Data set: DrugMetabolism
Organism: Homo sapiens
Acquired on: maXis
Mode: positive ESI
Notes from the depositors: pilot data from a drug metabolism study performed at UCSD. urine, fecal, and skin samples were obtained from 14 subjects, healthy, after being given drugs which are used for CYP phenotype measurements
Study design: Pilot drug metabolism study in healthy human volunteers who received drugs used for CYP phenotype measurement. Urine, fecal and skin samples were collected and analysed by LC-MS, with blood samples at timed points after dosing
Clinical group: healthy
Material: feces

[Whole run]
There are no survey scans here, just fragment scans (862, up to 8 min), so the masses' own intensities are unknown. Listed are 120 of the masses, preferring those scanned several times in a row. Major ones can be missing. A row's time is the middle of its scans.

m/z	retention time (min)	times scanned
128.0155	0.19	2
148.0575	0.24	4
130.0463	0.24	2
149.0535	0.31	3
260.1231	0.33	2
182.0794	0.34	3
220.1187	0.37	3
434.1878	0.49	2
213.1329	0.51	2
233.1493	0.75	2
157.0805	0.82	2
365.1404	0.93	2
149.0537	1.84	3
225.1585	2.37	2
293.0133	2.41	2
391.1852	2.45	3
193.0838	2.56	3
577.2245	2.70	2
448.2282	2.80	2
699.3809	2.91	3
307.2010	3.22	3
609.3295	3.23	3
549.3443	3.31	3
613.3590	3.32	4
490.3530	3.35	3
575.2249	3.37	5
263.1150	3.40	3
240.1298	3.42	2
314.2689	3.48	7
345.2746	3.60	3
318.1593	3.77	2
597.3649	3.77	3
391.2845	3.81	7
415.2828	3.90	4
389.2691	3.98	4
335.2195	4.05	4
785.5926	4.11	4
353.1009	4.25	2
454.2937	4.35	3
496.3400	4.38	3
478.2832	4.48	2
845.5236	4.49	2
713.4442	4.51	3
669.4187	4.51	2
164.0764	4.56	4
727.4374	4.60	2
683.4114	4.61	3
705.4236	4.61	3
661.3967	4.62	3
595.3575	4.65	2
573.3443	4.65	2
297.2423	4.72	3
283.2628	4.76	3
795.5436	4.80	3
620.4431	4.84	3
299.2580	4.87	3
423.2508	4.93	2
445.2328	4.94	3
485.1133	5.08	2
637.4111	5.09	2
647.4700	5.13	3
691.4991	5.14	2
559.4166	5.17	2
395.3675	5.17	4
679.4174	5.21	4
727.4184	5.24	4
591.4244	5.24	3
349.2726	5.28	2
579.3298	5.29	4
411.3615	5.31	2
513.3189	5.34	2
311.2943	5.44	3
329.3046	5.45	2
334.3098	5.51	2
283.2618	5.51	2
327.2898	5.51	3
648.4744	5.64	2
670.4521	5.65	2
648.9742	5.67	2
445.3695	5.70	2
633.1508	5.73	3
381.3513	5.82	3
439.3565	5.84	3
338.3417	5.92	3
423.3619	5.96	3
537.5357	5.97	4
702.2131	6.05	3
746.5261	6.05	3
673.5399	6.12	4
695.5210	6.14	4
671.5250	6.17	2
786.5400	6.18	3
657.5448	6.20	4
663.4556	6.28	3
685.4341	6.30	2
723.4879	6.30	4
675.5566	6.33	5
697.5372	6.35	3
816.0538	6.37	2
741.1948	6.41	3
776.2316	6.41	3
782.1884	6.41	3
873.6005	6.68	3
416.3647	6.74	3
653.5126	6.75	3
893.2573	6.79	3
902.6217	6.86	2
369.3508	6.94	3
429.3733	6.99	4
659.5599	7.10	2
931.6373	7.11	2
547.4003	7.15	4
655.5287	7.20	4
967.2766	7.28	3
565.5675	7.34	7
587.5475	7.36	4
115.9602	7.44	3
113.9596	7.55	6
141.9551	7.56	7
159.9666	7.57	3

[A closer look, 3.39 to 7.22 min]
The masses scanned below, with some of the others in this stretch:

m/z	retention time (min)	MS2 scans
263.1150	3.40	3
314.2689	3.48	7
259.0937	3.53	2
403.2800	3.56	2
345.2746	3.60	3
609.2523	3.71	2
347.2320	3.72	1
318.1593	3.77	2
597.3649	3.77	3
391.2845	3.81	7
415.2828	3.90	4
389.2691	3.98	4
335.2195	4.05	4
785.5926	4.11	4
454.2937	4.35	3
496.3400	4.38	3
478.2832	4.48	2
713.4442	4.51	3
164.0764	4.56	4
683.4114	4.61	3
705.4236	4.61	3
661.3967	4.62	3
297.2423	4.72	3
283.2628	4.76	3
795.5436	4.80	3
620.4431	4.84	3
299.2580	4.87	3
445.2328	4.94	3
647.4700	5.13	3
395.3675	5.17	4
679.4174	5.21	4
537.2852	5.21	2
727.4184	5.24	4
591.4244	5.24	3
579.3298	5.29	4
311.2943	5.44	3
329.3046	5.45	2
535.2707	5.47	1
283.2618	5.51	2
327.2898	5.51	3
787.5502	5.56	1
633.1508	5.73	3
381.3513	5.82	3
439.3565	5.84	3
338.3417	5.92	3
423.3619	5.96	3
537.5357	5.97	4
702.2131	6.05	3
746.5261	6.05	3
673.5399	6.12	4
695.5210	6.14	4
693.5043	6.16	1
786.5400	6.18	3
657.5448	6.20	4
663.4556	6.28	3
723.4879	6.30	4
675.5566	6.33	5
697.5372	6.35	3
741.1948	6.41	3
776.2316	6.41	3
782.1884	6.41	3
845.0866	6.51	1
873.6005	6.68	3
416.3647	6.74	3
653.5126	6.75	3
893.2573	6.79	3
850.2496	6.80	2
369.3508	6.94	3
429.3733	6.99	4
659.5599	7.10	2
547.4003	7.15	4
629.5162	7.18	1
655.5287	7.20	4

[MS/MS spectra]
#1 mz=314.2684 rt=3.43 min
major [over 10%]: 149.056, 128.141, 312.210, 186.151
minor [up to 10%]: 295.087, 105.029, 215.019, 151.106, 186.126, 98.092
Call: Composition C18H36NO3+; not identified further. This scan alone may not settle the call.

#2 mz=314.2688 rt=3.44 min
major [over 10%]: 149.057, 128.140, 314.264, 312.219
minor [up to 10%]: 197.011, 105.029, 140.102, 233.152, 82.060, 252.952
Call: Ion formula probably C18H36NO3+. This scan alone may not settle the call. Much of the strong signal is not assigned to this ion.

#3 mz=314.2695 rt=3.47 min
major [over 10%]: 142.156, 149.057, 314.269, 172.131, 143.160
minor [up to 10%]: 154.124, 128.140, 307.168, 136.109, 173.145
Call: Composition C18H36NO3+; not identified further. This scan alone may not settle the call. Much of the strong signal is not assigned to this ion.

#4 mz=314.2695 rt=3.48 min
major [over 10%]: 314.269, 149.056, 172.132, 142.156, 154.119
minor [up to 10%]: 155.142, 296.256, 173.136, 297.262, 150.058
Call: Composition C18H36NO3+; not identified further. This scan alone may not settle the call.

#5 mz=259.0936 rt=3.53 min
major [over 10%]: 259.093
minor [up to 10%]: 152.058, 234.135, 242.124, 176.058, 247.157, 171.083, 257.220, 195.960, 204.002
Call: Ion formula probably C13H16NaO4+. This scan alone may not settle the call.

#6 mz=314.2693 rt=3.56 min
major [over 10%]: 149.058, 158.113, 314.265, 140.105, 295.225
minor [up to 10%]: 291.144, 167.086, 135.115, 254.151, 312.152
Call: Ion formula probably C18H36NO3+. This scan alone may not settle the call. Much of the strong signal is not assigned to this ion.

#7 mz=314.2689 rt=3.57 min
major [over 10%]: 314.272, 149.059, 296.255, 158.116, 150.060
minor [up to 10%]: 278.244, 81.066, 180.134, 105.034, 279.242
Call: Losses from the precursor: H2O to 296.255. Tentative formulas, best first: C18H36NO3+, score 0.91. Top candidate: [M+H]+ of C18H35NO3. If C18H36NO3+: fragments: 296.255 C18H34NO2+, 278.244 C18H32NO+, 158.116 C8H16NO2+, 105.034 C7H5O+.

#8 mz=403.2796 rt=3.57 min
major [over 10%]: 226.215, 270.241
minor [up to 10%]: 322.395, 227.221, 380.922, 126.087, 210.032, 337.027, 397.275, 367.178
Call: Ion formula probably C20H39N2O6+.
Chance of each structure for C20H38N2O6 [M+H]+: CCCCCCCCCCCC(=O)NCCN(CCOCC(=O)O)CC(=O)O 39%; CCCCCCCCCCCC(=O)N(CCO)CCN(CC(=O)O)CC(=O)O 3%; none of these 58%
Annotated peaks: 226.215 = C14H28NO+; 270.241 = C16H32NO2+

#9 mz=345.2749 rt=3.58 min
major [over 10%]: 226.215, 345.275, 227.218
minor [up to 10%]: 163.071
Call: Likely CCCCCCCCCCCC(=O)NCCN(CCO)CC(=O)O or a close isomer (C18H36N2O4, [M+H]+). Likely class: Carboxylic acids and derivatives.
Annotated peaks: 163.071 = C5H11N2O4+; 226.215 = C14H28NO+; 345.275 = precursor

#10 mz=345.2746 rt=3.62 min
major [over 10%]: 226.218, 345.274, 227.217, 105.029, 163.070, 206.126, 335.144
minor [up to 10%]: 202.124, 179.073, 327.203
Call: Ion formula probably C18H37N2O4+. This scan alone may not settle the call.

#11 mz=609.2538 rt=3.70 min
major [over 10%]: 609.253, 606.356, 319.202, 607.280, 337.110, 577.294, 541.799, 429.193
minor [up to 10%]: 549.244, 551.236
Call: Ion formula probably C28H42NaO13+. This scan alone may not settle the call.

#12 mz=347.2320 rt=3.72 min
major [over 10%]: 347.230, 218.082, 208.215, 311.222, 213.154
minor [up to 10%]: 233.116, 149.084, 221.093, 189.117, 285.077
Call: Ion formula probably C20H31N2O3+.

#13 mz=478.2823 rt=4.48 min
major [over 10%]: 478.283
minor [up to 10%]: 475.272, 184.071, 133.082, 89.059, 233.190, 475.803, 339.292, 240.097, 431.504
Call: Small ions: 89.059 C4H9O2+.

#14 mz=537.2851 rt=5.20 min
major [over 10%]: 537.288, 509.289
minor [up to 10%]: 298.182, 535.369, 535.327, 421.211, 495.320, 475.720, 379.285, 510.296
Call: Losses from the precursor: CO to 509.289.

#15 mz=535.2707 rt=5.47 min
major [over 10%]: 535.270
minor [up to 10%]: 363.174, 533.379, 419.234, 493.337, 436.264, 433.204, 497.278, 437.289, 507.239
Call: Losses from the precursor: C2H4 to 507.239, H3PO4 to 437.289.

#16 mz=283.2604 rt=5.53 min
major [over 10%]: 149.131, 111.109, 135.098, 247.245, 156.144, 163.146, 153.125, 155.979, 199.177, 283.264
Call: Composition C18H35O2+; not identified further. This scan alone may not settle the call. Much of the strong signal is not assigned to this ion.

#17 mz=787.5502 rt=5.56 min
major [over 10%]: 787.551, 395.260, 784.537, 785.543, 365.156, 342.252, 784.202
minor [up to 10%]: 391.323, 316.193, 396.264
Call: Ion formula probably C48H76NaO7+. Another ion of the same compound would help confirm this.

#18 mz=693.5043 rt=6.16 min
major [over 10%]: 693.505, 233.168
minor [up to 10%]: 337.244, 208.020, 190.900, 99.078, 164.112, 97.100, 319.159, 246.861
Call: Composition C42H70NaO6+; not identified further. Another ion of the same compound would help confirm this.

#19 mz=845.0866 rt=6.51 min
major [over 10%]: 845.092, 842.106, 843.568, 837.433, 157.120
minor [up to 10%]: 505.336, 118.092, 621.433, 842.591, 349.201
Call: No confident match or formula.

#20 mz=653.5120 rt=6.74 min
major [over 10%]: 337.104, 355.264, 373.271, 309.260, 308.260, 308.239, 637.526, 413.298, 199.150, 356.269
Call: Ion formula probably C42H69O5+. The call may need more than this one scan.

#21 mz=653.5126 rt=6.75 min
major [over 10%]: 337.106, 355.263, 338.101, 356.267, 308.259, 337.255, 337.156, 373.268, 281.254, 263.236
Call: Ion formula probably C42H69O5+. The call may need more than this one scan.

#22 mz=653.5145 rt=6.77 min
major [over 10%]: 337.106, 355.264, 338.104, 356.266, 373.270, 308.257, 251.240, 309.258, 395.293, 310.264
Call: Ion formula probably C42H69O5+. The call may need more than this one scan.

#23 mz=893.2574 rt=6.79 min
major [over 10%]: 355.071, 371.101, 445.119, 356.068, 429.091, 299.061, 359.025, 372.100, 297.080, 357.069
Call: Reads as siloxane background ion. This scan alone may not settle the call.

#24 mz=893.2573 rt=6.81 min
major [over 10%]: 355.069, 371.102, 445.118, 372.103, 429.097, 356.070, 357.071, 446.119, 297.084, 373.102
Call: Reads as siloxane background ion. This scan alone may not settle the call.

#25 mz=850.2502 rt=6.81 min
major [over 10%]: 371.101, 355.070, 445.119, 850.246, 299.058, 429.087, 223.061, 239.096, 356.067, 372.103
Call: Reads as siloxane background ion. This scan alone may not settle the call.

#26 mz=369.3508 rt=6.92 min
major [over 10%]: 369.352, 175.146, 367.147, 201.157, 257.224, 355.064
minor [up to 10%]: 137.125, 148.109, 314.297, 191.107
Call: Composition C27H45+; not identified further. This scan alone may not settle the call.

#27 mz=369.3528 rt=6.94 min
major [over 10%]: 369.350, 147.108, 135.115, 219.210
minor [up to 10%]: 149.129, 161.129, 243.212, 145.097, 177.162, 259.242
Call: Composition C27H45+; not identified further. This scan alone may not settle the call.

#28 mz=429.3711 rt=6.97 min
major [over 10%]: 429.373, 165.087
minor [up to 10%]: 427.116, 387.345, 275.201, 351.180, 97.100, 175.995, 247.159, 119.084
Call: Composition C29H49O2+; not identified further. This scan alone may not settle the call.

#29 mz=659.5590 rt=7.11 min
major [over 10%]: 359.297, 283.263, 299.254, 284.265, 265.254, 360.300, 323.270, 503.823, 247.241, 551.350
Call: Ion formula probably C42H75O5+.

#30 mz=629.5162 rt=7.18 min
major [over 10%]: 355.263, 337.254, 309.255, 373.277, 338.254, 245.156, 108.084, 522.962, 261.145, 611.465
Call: Ion formula probably C40H69O5+.
Annotated peaks: 261.145 = C16H21O3+; 309.255 = C23H33+; 337.254 = C24H33O+; 355.263 = C24H35O2+

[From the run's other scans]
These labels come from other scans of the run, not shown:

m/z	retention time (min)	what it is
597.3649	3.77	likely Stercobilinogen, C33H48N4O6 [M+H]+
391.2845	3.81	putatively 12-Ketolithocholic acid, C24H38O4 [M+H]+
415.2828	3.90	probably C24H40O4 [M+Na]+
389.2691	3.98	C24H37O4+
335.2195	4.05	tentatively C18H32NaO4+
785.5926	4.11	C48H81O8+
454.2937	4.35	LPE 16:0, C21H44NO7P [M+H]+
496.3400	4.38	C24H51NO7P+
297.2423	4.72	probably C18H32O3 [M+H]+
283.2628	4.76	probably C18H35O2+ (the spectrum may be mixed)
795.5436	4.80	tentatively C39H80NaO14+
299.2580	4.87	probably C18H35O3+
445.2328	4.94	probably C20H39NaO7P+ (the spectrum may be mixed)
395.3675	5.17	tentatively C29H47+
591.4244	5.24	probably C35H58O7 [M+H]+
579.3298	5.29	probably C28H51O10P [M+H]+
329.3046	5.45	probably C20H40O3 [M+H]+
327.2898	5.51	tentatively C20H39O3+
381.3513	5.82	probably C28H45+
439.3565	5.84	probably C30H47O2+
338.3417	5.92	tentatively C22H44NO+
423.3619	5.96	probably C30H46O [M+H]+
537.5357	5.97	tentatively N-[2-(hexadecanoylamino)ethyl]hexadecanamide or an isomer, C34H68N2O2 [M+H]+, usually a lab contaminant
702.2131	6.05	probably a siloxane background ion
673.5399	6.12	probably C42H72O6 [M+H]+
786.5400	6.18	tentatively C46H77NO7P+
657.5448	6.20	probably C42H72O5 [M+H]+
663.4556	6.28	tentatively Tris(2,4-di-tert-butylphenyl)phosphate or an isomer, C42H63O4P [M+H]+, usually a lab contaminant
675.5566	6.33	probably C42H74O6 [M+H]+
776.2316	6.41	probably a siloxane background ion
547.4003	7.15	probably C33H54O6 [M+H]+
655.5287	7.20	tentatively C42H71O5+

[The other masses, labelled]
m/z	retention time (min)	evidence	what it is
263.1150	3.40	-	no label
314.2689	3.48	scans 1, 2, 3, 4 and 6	probably C18H36NO3+
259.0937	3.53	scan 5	tentatively C13H16NaO4+
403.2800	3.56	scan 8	tentatively C20H39N2O6+
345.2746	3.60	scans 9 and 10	likely CCCCCCCCCCCC(=O)NCCN(CCO)CC(=O)O or an isomer, C18H36N2O4 [M+H]+, usually a lab contaminant
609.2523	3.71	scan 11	tentatively C28H42NaO13+
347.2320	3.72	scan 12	tentatively C20H31N2O3+
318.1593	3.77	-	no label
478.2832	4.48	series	probably a PEG-type polymer or detergent, in a series with steps of C2H4O
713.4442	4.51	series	probably a PEG-type polymer or detergent, in a series with steps of C2H4O
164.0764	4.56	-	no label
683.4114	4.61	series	probably a PEG-type polymer or detergent, in a series with steps of C2H4O
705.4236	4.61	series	probably a PEG-type polymer or detergent, in a series with steps of C2H4O
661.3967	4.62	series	probably a PEG-type polymer or detergent, in a series with steps of C2H4O
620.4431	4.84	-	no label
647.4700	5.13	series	probably a PEG-type polymer or detergent, in a series with steps of C2H4O
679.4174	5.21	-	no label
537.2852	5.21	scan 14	no label
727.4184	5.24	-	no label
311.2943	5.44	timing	probably [M+H-H2O]+ of the molecule that gives 329.3046 (C20H40O3)
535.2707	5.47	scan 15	no label
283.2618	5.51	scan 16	probably C18H35O2+ (the spectrum may be mixed)
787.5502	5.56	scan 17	tentatively C48H76NaO7+
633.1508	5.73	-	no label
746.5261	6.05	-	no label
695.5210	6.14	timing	probably [M+Na]+ of the molecule that gives 673.5399 (C42H72O6)
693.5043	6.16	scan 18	probably C42H70NaO6+
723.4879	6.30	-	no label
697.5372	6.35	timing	probably [M+Na]+ of the molecule that gives 675.5566 (C42H74O6)
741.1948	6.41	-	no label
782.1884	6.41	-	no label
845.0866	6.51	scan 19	no label
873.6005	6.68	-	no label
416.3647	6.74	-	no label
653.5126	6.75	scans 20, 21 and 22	tentatively C42H69O5+
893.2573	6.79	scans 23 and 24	probably a siloxane background ion
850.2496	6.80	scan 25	probably a siloxane background ion
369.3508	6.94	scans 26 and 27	probably C27H45+
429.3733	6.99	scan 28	probably C29H49O2+
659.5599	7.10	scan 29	tentatively C42H75O5+
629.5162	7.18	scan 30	tentatively C40H69O5+

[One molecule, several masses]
- At 5.45 min, 2 masses probably come from one molecule, C20H40O3: 329.3046 [M+H]+ and 311.2943 [M+H-H2O]+.
- At 6.12 min, 2 masses probably come from one molecule, C42H72O6: 673.5399 [M+H]+ and 695.5210 [M+Na]+.
- At 6.33 min, 2 masses probably come from one molecule, C42H74O6: 675.5566 [M+H]+ and 697.5372 [M+Na]+.